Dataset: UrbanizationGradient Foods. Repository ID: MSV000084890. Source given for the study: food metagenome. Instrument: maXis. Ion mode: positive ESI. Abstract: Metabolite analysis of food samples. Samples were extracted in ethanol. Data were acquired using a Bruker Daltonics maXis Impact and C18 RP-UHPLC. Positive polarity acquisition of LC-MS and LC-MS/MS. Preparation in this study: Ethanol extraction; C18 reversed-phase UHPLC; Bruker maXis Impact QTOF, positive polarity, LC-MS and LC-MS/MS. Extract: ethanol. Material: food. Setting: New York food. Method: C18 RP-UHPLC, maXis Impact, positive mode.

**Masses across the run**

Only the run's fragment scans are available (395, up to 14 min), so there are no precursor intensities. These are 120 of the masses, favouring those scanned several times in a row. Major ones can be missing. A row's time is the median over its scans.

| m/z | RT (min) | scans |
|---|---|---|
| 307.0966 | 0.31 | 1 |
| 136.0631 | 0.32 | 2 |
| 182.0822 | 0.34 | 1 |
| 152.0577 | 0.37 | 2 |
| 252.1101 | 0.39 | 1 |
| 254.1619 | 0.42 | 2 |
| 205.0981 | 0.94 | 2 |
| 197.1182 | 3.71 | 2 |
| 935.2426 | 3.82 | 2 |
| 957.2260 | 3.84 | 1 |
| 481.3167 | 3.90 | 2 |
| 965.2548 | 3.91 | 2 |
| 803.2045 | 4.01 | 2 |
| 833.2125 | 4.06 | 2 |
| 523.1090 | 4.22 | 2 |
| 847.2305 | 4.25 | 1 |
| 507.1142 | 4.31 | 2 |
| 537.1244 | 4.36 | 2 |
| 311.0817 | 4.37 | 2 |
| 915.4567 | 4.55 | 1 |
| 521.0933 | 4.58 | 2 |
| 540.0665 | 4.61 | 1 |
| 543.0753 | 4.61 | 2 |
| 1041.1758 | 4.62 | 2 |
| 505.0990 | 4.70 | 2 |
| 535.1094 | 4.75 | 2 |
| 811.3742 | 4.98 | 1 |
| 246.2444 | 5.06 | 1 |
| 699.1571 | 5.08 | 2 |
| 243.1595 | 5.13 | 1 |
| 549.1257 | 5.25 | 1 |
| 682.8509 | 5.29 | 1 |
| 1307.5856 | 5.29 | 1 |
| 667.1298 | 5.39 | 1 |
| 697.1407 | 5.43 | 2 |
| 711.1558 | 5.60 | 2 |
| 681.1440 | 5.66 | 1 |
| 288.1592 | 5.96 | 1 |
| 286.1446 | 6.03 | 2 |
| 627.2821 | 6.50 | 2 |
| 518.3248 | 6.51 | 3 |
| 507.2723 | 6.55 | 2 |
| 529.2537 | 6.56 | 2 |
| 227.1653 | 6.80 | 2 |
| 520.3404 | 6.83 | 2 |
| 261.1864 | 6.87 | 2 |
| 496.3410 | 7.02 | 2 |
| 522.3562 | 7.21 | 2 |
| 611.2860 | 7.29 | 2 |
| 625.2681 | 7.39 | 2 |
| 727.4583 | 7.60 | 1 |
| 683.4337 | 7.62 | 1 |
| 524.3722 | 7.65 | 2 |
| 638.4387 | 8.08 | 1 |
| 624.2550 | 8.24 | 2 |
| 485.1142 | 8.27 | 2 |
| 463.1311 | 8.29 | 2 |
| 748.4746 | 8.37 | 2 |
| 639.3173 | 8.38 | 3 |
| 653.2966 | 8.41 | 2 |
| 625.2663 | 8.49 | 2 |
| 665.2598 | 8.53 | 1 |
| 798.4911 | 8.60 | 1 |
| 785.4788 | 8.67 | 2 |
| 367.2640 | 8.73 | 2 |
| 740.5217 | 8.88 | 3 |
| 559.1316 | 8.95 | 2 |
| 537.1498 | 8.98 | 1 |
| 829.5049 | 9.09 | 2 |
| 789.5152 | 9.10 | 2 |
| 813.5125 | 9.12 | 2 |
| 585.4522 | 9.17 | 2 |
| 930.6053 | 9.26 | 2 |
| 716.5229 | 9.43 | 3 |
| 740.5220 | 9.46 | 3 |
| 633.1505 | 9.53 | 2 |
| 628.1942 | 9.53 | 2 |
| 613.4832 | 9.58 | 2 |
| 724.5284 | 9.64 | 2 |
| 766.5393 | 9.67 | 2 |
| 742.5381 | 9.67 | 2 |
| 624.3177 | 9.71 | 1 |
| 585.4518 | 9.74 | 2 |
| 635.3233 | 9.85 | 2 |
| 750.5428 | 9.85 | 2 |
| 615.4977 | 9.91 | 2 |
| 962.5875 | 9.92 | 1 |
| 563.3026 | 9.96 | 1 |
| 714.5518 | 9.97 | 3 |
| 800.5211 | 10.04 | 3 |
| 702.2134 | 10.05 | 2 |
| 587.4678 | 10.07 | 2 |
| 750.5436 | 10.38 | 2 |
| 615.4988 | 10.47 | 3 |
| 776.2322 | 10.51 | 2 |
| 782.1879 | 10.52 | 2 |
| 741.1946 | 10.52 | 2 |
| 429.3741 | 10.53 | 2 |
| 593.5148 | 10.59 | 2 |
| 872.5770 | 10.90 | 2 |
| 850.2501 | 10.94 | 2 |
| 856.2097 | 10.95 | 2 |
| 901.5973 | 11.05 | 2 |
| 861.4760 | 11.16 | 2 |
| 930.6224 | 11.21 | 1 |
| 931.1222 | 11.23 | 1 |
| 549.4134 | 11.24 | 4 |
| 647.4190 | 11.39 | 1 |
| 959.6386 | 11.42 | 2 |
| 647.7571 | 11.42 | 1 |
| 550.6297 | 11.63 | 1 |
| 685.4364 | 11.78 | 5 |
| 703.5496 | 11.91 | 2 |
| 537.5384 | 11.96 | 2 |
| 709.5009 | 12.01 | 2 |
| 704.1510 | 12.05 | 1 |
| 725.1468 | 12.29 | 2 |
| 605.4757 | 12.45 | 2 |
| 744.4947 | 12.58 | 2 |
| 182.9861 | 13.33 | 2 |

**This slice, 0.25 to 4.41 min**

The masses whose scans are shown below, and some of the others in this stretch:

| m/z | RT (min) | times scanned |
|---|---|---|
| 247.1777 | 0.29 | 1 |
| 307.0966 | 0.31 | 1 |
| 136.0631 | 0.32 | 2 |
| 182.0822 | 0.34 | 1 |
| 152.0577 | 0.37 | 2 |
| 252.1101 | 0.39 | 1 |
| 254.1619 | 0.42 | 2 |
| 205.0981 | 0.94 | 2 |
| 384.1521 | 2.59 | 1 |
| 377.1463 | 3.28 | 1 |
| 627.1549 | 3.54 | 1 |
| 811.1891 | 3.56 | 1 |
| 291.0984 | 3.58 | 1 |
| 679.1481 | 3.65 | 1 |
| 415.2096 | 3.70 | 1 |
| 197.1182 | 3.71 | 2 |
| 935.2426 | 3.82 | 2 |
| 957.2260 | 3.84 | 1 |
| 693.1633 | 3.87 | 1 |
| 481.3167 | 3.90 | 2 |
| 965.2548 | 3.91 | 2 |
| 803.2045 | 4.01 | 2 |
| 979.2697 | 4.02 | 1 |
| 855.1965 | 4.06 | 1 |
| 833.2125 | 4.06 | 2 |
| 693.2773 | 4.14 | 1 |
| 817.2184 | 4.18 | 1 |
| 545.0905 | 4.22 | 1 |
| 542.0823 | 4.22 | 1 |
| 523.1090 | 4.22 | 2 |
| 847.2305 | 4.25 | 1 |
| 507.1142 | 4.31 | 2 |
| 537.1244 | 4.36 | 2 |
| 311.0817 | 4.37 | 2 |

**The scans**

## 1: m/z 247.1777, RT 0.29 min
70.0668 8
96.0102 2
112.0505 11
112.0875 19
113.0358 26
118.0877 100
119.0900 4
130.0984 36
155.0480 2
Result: Tentative formulas, best first: C10H23N4O3+ 0.33. Low-mass fragments fit 118.0877 C5H12NO2+, 70.0668 C4H8N+.

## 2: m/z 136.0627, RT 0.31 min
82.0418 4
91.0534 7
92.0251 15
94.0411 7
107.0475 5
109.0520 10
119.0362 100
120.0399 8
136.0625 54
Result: Level 2: Adenine | C5H5N5 | [M+H]+ | Nc1ncnc2[nH]cnc12. Belongs to Imidazopyrimidines.
Fragment ions: 136.0625 = C5H6N5+ precursor; 119.0362 = C5H3N4+ (NH3 lost); 109.0520 = C4H5N4+ (HCN lost); 94.0411 = C4H4N3+ (CH2N2 lost); 92.0251 = C4H2N3+ (CH4N2 lost); 82.0418 = C3H4N3+ (C2H2N2 lost)

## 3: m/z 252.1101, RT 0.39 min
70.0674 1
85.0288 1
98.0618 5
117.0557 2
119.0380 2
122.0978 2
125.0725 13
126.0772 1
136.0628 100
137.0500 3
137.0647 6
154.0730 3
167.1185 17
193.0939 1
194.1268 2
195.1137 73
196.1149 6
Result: Tentatively Deoxyadenosine, Nc1ncnc2c1ncn2C1CC(O)C(CO)O1 or a related isomer (C10H13N5O3, [M+H]+). Confidence 0.67.
Structure candidates for C10H13N5O3 [M+H]+, most likely first: Deoxyadenosine, Nc1ncnc2c1ncn2C1CC(O)C(CO)O1 (0.41); 5'-deoxyadenosine, CC1OC(n2cnc3c(N)ncnc32)C(O)C1O (0.06); cordycepin, Nc1ncnc2c1ncn2C1OC(CO)CC1O (0.05); other (0.48)
Fragment ions: 136.0628 = C5H6N5+ (C5H8O3 lost); 125.0725 = C6H9N2O+ (C4H5N3O2 lost); 98.0618 = C5H8NO+ (C5H6N4O2 lost)

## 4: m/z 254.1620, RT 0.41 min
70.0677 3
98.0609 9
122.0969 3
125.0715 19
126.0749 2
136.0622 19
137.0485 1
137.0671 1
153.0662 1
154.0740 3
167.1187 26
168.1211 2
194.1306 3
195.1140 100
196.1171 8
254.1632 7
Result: Tentatively Verpacamide A, NC(N)=NCCCC1NC(=O)C2CCCN2C1=O or a related isomer (C11H19N5O2, [M+H]+). Confidence 0.68. Class: Carboxylic acids and derivatives.
Fragment ions: 254.1632 = C11H20N5O2+ precursor; 195.1140 = C10H15N2O2+ (CH5N3 lost); 167.1187 = C9H15N2O+ (C2H5N3O lost); 136.0622 = C5H6N5+ (C6H14O2 lost); 125.0715 = C6H9N2O+ (C5H11N3O lost); 98.0609 = C5H8NO+ (C6H12N4O lost)

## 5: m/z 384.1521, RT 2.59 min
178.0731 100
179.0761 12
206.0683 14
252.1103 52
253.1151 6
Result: Tentative formulas, best first: C15H30NO6S2+ 0.10. Neutral losses: C5H8O4 to 252.1103.

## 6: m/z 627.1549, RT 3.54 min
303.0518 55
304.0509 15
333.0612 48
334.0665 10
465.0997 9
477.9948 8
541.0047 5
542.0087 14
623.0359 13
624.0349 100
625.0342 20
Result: Ion formula probably C27H31O17+. Much of the strong signal is not assigned to this ion.

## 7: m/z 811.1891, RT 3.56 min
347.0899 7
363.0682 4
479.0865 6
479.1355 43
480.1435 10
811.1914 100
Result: Tentatively COc1c(O)cc2oc(-c3ccc(O)c(O)c3)c(OC3OC(COC4OC(CO)C(O)C(O)C4O)C(O)C(O)C3OC3OCC(O)(CO)C3O)c(=O)c2c1O or a related isomer (C33H40O22, [M+Na]+). Confidence 0.51. Class: Flavonoids. A better scan would help confirm this.
Structure candidates for C33H40O22 [M+Na]+, most likely first: COc1c(O)cc2oc(-c3ccc(O)c(O)c3)c(OC3OC(COC4OC(CO)C(O)C(O)C4O)C(O)C(O)C3OC3OCC(O)(CO)C3O)c(=O)c2c1O (0.22); other (0.78)

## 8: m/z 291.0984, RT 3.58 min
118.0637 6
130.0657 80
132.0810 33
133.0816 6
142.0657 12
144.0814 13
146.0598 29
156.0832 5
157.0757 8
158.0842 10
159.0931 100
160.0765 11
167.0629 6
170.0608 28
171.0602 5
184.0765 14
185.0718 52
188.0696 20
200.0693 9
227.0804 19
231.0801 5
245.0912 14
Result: [M+H]+ of C14H14N2O5; best candidate, uncertain: Malonyltryptophan, O=C(O)CC(=O)NC(Cc1c[nH]c2ccccc12)C(=O)O. Confidence 0.67. Class: Carboxylic acids and derivatives.
Structure candidates for C14H14N2O5 [M+H]+, most likely first: Malonyltryptophan, O=C(O)CC(=O)NC(Cc1c[nH]c2ccccc12)C(=O)O (0.67); other (0.33)
Fragment ions: 245.0912 = C13H13N2O3+ (CH2O2 lost); 231.0801 = C12H11N2O3+ (C2H4O2 lost); 185.0718 = C11H9N2O+ (C3H6O4 lost); 184.0765 = C12H10NO+ (C2H5NO4 lost); 170.0608 = C11H8NO+ (C3H7NO4 lost); 167.0629 = C11H7N2+ (C3H8O5 lost); 160.0765 = C10H10NO+ (C4H5NO4 lost); 159.0931 = C10H11N2+ (C4H4O5 lost); 157.0757 = C10H9N2+ (C4H6O5 lost); 156.0832 = C11H10N+ (C3H5NO5 lost); 146.0598 = C9H8NO+ (C5H7NO4 lost); 144.0814 = C10H10N+ (C4H5NO5 lost); 142.0657 = C10H8N+ (C4H7NO5 lost); 132.0810 = C9H10N+ (C5H5NO5 lost); 130.0657 = C9H8N+ (C5H7NO5 lost)

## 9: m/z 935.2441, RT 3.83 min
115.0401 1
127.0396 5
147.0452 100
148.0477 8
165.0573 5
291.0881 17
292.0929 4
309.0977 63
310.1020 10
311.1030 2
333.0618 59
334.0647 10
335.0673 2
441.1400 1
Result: Tentatively COc1c(O)cc2oc(-c3ccc(O)c(O)c3)c(OC3OC(COC4OC(CO)C(O)C(O)C4OC(=O)C=Cc4ccc(O)cc4)C(O)C(O)C3OC3OCC(O)(CO)C3O)c(=O)c2c1O or a related isomer (C42H46O24, [M+H]+). Confidence 0.51. Class: Flavonoids.
Structure candidates for C42H46O24 [M+H]+, most likely first: COc1c(O)cc2oc(-c3ccc(O)c(O)c3)c(OC3OC(COC4OC(CO)C(O)C(O)C4OC(=O)C=Cc4ccc(O)cc4)C(O)C(O)C3OC3OCC(O)(CO)C3O)c(=O)c2c1O (0.12); other (0.88)
Fragment ions: 333.0618 = C16H13O8+; 309.0977 = C15H17O7+; 291.0881 = C15H15O6+; 165.0573 = C9H9O3+; 147.0452 = C9H7O2+; 127.0396 = C6H7O3+

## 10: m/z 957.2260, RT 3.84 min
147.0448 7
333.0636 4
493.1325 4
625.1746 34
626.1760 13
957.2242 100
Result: Appears at about the same time as scan 9, and together they fit one molecule, C42H46O24, as [M+H]+ there and [M+Na]+ here. Tentatively COc1c(O)cc2oc(-c3ccc(O)c(O)c3)c(OC3OC(COC4OC(CO)C(O)C(O)C4OC(=O)C=Cc4ccc(O)cc4)C(O)C(O)C3OC3OCC(O)(CO)C3O)c(=O)c2c1O or a related isomer (C42H46O24, [M+Na]+). Confidence 0.51. Class: Flavonoids.
Structure candidates for C42H46O24 [M+Na]+, most likely first: COc1c(O)cc2oc(-c3ccc(O)c(O)c3)c(OC3OC(COC4OC(CO)C(O)C(O)C4OC(=O)C=Cc4ccc(O)cc4)C(O)C(O)C3OC3OCC(O)(CO)C3O)c(=O)c2c1O (0.36); COc1c(O)cc2oc(-c3ccc(O)c(O)c3)c(OC3OC(COC4OC(CO)C(OC(=O)C=Cc5ccc(O)cc5)C(O)C4O)C(O)C(O)C3OC3OCC(O)(CO)C3O)c(=O)c2c1O (in silico) (0.04); other (0.60)
Fragment ions: 957.2242 = C42H46NaO24+ precursor; 147.0448 = C9H7O2+

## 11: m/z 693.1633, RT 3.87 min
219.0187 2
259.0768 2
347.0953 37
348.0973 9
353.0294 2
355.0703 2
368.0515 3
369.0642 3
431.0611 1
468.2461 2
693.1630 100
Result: Ion C29H34NaO18+, likely [M+Na]+ of C29H34O18; structure open. Confidence 0.97.
Structure candidates for C29H34O18 [M+Na]+, most likely first: COc1cc(-c2oc3cc(O)c(OC)c(O)c3c(=O)c2OC2OC(COC3OC(CO)C(O)C(O)C3O)C(O)C(O)C2O)ccc1O (0.11); COc1cc(-c2oc3cc(O)cc(O)c3c(=O)c2OC2OC(COC3OC(CO)C(O)C(O)C3O)C(O)C(O)C2O)cc(OC)c1O (0.07); other (0.82)

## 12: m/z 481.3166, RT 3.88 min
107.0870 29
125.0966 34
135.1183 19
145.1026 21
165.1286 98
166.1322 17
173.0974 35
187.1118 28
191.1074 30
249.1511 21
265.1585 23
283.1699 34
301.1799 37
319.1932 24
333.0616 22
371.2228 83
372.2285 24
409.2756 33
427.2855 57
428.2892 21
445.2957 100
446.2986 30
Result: [M+H]+ of C27H44O7, probably Ecdysterone, CC(C)(O)CCC(O)C(C)(O)C1CCC2(O)C3=CC(=O)C4CC(O)C(O)CC4(C)C3CCC12C. Confidence 0.75. Class: Steroids and steroid derivatives.
Structure candidates for C27H44O7 [M+H]+, most likely first: Ecdysterone, CC(C)(O)CCC(O)C(C)(O)C1CCC2(O)C3=CC(=O)C4CC(O)C(O)CC4(C)C3CCC12C (0.75); CC(C)(O)CCC(O)C(C)(O)C1CCC(=O)C23CC(=O)C4CC(O)C(O)CC4(C)C2CCC13C (0.03); other (0.22)
Fragment ions: 445.2957 = C27H41O5+ (2 H2O lost); 427.2855 = C27H39O4+ (3 H2O lost); 409.2756 = C27H37O3+; 319.1932 = C19H27O4+ from *C1CCC2(O)C3=CC(=O)C4CC(O)C(O)CC4(C)C3CCC12C; 249.1511 = C15H21O3+; 191.1074 = C12H15O2+; 187.1118 = C13H15O+; 173.0974 = C12H13O+; 165.1286 = C11H17O+; 145.1026 = C11H13+; 135.1183 = C10H15+; 125.0966 = C8H13O+; 107.0870 = C8H11+

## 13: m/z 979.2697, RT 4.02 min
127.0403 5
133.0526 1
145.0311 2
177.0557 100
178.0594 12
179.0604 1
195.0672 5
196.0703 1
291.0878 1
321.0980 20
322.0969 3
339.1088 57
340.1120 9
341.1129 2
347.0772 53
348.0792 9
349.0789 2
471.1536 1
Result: Ion C44H51O25+, likely [M+H]+ of C44H50O25; structure open. Confidence 0.99. Class: Flavonoids.
Structure candidates for C44H50O25 [M+H]+, most likely first: COc1cc(C=CC(=O)OC2C(OCC3OC(Oc4c(-c5ccc(O)c(OC)c5)oc5cc(O)c(OC)c(O)c5c4=O)C(OC4OCC(O)(CO)C4O)C(O)C3O)OC(CO)C(O)C2O)ccc1O (0.18); other (0.82)
Fragment ions: 347.0772 = C17H15O8+; 339.1088 = C16H19O8+; 321.0980 = C16H17O7+; 195.0672 = C10H11O4+; 177.0557 = C10H9O3+; 127.0403 = C6H7O3+

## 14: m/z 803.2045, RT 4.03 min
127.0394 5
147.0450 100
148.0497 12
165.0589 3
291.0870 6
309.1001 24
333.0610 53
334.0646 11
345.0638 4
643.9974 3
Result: Ion C37H39O20+, likely [M+H]+ of C37H38O20; structure open. Confidence 0.97.
Structure candidates for C37H38O20 [M+H]+, most likely first: COc1c(O)cc2oc(-c3ccc(O)c(O)c3)c(OC3OC(CO)C(O)C(O)C3OC3OC(CO)C(O)C(O)C3OC(=O)C=Cc3ccc(O)cc3)c(=O)c2c1O (in silico) (0.07); COc1c(O)cc2oc(-c3ccc(O)c(O)c3)c(OC3OC(COC4OC(CO)C(O)C(O)C4OC(=O)C=Cc4ccc(O)cc4)C(O)C(O)C3O)c(=O)c2c1O (in silico) (0.06); other (0.87)
Fragment ions: 345.0638 = C17H13O8+; 333.0610 = C16H13O8+; 309.1001 = C15H17O7+; 291.0870 = C15H15O6+; 147.0450 = C9H7O2+; 127.0394 = C6H7O3+

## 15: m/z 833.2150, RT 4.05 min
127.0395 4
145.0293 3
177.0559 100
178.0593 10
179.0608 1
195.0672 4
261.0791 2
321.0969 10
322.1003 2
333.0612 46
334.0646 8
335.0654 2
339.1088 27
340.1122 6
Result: Tentatively COc1cc(C=CC(=O)OC2C(OCC3OC(Oc4c(-c5ccc(O)c(O)c5)oc5cc(O)c(OC)c(O)c5c4=O)C(O)C(O)C3O)OC(CO)C(O)C2O)ccc1O or a related isomer (C38H40O21, [M+H]+). Confidence 0.53. Class: Flavonoids.
Structure candidates for C38H40O21 [M+H]+, most likely first: COc1cc(C=CC(=O)OC2C(OCC3OC(Oc4c(-c5ccc(O)c(O)c5)oc5cc(O)c(OC)c(O)c5c4=O)C(O)C(O)C3O)OC(CO)C(O)C2O)ccc1O (0.15); COc1cc(C=CC(=O)OC2C(OC3C(Oc4c(-c5ccc(O)c(O)c5)oc5cc(O)c(OC)c(O)c5c4=O)OC(CO)C(O)C3O)OC(CO)C(O)C2O)ccc1O (in silico) (0.04); other (0.81)
Fragment ions: 339.1088 = C16H19O8+; 333.0612 = C16H13O8+; 321.0969 = C16H17O7+; 177.0559 = C10H9O3+; 127.0395 = C6H7O3+

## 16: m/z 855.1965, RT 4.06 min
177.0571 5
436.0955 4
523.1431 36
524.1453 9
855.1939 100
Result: Appears at about the same time as scan 15, and the two masses fit one molecule, C38H40O21, as [M+H]+ there and [M+Na]+ here. Tentatively COc1cc(C=CC(=O)OC2C(OCC3OC(Oc4c(-c5ccc(O)c(O)c5)oc5cc(O)c(OC)c(O)c5c4=O)C(O)C(O)C3O)OC(CO)C(O)C2O)ccc1O or a related isomer (C38H40O21, [M+Na]+). Confidence 0.51. Class: Flavonoids.
Structure candidates for C38H40O21 [M+Na]+, most likely first: COc1cc(C=CC(=O)OC2C(OCC3OC(Oc4c(-c5ccc(O)c(O)c5)oc5cc(O)c(OC)c(O)c5c4=O)C(O)C(O)C3O)OC(CO)C(O)C2O)ccc1O (0.33); other (0.67)
Fragment ions: 855.1939 = C38H40NaO21+ precursor; 177.0571 = C10H9O3+

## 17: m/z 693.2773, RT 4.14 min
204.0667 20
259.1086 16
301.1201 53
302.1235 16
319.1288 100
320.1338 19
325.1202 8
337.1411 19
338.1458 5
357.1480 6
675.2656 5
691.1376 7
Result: Ion C35H41N4O11+, likely [M+H]+ of C35H40N4O11; structure open. Confidence 0.73. Class: Tetrapyrroles and derivatives.
Structure candidates for C35H40N4O11 [M+H]+, most likely first: COC(=O)C1C(=O)c2c([nH]c(Cc3[nH]c(C=O)c(C)c3CCO)c2C)C1c1[nH]c(C=C2NC(=O)C(C(O)CO)=C2CO)c(C)c1CCC(=O)O (in silico) (0.11); other (0.89)
Fragment ions: 675.2656 = C35H39N4O10+ (H2O lost); 325.1202 = C18H17N2O4+; 301.1201 = C16H17N2O4+; 259.1086 = C14H15N2O3+; 204.0667 = C11H10NO3+

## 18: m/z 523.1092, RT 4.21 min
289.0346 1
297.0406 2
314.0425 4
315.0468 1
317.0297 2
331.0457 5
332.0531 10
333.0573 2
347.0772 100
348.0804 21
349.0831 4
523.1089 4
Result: Ion C23H23O14+, likely [M+H]+ of C23H22O14; structure open. A better scan would help confirm this. Confidence 0.86.
Structure candidates for C23H22O14 [M+H]+, most likely first: Spinatoside, COc1c(O)cc2oc(-c3ccc(OC4OC(C(=O)O)C(O)C(O)C4O)c(O)c3)c(OC)c(=O)c2c1O (0.08); COc1c(O)cc2oc(-c3ccc(O)c(OC4OC(C(=O)O)C(O)C(O)C4O)c3)c(OC)c(=O)c2c1O (0.04); other (0.88)
Fragment ions: 523.1089 = C23H23O14+ precursor; 347.0772 = C17H15O8+ (C6H8O6 lost); 331.0457 = C16H11O8+ (C7H12O6 lost)

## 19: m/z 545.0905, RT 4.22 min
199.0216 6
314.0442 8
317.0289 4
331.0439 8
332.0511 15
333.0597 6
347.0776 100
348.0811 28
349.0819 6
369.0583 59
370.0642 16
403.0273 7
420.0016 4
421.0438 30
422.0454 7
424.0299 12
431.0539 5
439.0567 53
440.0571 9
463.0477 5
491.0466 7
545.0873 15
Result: Comes out with scan 18, and together they fit one molecule, C23H22O14, as [M+H]+ there and [M+Na]+ here. So this ion is probably C23H22NaO14+.
Fragment ions: 545.0873 = C23H22NaO14+ precursor; 463.0477 = C18H16NaO13+ (C5H6O lost); 439.0567 = C18H15O13+ (C5H7NaO lost); 403.0273 = C16H12NaO11+ (C7H10O3 lost); 369.0583 = C17H14NaO8+ (C6H8O6 lost); 199.0216 = C6H8NaO6+

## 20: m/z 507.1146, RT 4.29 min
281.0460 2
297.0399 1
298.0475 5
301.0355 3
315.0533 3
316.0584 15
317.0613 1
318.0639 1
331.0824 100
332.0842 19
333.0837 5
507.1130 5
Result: Ion C23H23O13+, likely [M+H]+ of C23H22O13; structure open. Confidence 0.94. Class: Flavonoids.
Structure candidates for C23H22O13 [M+H]+, most likely first: 7-GlcA tricin, COc1cc(-c2cc(=O)c3c(O)cc(OC4OC(C(=O)O)C(O)C(O)C4O)cc3o2)cc(OC)c1O (0.13); other (0.87)
Fragment ions: 507.1130 = C23H23O13+ precursor; 333.0837 = C13H17O10+ (C10H6O3 lost); 331.0824 = C17H15O7+ (C6H8O6 lost)

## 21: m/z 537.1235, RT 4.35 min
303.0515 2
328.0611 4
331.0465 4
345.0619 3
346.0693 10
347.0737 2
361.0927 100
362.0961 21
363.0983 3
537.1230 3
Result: Ion C24H25O14+, likely [M+H]+ of C24H24O14; structure open. Confidence 0.98. Class: Flavonoids.
Fragment ions: 537.1230 = C24H25O14+ precursor; 361.0927 = C18H17O8+ (C6H8O6 lost); 331.0465 = C16H11O8+

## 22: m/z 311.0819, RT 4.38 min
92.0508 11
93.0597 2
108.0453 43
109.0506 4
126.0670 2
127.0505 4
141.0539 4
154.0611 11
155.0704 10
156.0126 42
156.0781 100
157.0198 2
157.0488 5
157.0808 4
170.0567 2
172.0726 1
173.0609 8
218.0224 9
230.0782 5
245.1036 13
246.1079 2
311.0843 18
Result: [M+H]+ of C12H14N4O4S, probably Sulfadimethoxine, COc1cc(NS(=O)(=O)c2ccc(N)cc2)nc(OC)n1. Confidence 0.79. Class: Benzene and substituted derivatives.
Structure candidates for C12H14N4O4S [M+H]+, most likely first: Sulfadimethoxine, COc1cc(NS(=O)(=O)c2ccc(N)cc2)nc(OC)n1 (0.79); sulphamoprine, COc1cc(OC)nc(NS(=O)(=O)c2ccc(N)cc2)n1 (0.09); Sulfadoxine, COc1ncnc(NS(=O)(=O)c2ccc(N)cc2)c1OC (0.05); other (0.07)
Fragment ions: 311.0843 = C12H15N4O4S+ precursor; 245.1036 = C12H13N4O2+ (H2O2S lost); 156.0781 = C6H10N3O2+ from *Nc1cc(OC)nc(OC)n1; 156.0126 = C6H6NO2S+ from *S(=O)(=O)c1ccc(N)cc1; 155.0704 = C8H11O3+ (C4H4N4OS lost); 154.0611 = C6H8N3O2+ from *Nc1cc(OC)nc(OC)n1; 127.0505 = C5H7N2O2+ (C7H8N2O2S lost); 108.0453 = C6H6NO+; 92.0508 = C6H6N+ from *c1ccc(N)cc1

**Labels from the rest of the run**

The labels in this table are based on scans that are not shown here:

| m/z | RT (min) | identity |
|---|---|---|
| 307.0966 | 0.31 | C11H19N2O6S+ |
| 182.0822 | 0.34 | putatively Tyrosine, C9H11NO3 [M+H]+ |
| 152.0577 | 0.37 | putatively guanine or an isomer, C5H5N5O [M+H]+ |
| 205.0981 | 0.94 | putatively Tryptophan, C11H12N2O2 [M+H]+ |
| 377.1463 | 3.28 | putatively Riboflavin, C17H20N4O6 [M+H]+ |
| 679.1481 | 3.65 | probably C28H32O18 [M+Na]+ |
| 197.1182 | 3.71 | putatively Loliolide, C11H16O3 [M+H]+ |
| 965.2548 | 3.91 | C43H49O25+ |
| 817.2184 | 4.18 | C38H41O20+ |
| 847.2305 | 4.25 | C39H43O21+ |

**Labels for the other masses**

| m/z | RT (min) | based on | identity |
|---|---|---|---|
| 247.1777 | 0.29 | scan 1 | no label |
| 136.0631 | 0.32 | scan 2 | putatively Adenine, C5H5N5 [M+H]+ |
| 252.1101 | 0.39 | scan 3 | tentatively Deoxyadenosine or an isomer, C10H13N5O3 [M+H]+ |
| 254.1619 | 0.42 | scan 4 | tentatively Verpacamide A or an isomer, C11H19N5O2 [M+H]+ |
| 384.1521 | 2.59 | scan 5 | no label |
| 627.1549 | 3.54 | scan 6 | tentatively C27H31O17+ (the spectrum may be mixed) |
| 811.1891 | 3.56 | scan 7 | tentatively COc1c(O)cc2oc(-c3ccc(O)c(O)c3)c(OC3OC(COC4OC(CO)C(O)C(O)C4O)C(O)C(O)C3OC3OCC(O)(CO)C3O)c(=O)c2c1O or an isomer, C33H40O22 [M+Na]+ |
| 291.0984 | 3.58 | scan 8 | tentatively Malonyltryptophan, C14H14N2O5 [M+H]+ |
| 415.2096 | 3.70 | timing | probably [2M+Na]+ of the molecule that gives 197.1182 (putatively Loliolide) |
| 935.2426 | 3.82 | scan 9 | tentatively COc1c(O)cc2oc(-c3ccc(O)c(O)c3)c(OC3OC(COC4OC(CO)C(O)C(O)C4OC(=O)C=Cc4ccc(O)cc4)C(O)C(O)C3OC3OCC(O)(CO)C3O)c(=O)c2c1O or an isomer, C42H46O24 [M+H]+ |
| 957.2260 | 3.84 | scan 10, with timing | probably [M+Na]+ of the molecule that gives 935.2426 (C42H46O24) |
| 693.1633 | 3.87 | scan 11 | probably C29H34O18 [M+Na]+ |
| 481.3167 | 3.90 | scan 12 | likely Ecdysterone, C27H44O7 [M+H]+ |
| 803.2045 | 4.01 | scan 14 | probably C37H38O20 [M+H]+ |
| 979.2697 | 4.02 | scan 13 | probably C44H50O25 [M+H]+ |
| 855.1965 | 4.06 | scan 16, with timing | probably [M+Na]+ of the molecule that gives 833.2125 (C38H40O21) |
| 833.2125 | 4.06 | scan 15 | tentatively COc1cc(C=CC(=O)OC2C(OCC3OC(Oc4c(-c5ccc(O)c(O)c5)oc5cc(O)c(OC)c(O)c5c4=O)C(O)C(O)C3O)OC(CO)C(O)C2O)ccc1O or an isomer, C38H40O21 [M+H]+ |
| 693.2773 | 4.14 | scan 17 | probably C35H40N4O11 [M+H]+ |
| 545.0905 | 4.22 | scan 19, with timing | probably [M+Na]+ of the molecule that gives 523.1090 (C23H22O14) |
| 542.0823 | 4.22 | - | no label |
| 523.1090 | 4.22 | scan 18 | probably C23H22O14 [M+H]+ |
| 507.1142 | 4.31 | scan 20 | probably C23H22O13 [M+H]+ |
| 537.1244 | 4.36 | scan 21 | probably C24H24O14 [M+H]+ |
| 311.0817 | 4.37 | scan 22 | likely Sulfadimethoxine, C12H14N4O4S [M+H]+, often an added standard |

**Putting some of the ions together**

- At 3.71 min, 2 masses probably come from one molecule, putatively Loliolide (C11H16O3): 197.1182 [M+H]+ and 415.2096 [2M+Na]+.
- At 3.82 min, 2 masses probably come from one molecule, tentatively COc1c(O)cc2oc(-c3ccc(O)c(O)c3)c(OC3OC(COC4OC(CO)C(O)C(O)C4OC(=O)C=Cc4ccc(O)cc4)C(O)C(O)C3OC3OCC(O)(CO)C3O)c(=O)c2c1O or an isomer (C42H46O24): 935.2426 [M+H]+ and 957.2260 [M+Na]+.
- At 4.06 min, 2 masses probably come from one molecule, tentatively COc1cc(C=CC(=O)OC2C(OCC3OC(Oc4c(-c5ccc(O)c(O)c5)oc5cc(O)c(OC)c(O)c5c4=O)C(O)C(O)C3O)OC(CO)C(O)C2O)ccc1O or an isomer (C38H40O21): 833.2125 [M+H]+ and 855.1965 [M+Na]+.
- At 4.22 min, 2 masses probably come from one molecule, C23H22O14: 523.1090 [M+H]+ and 545.0905 [M+Na]+.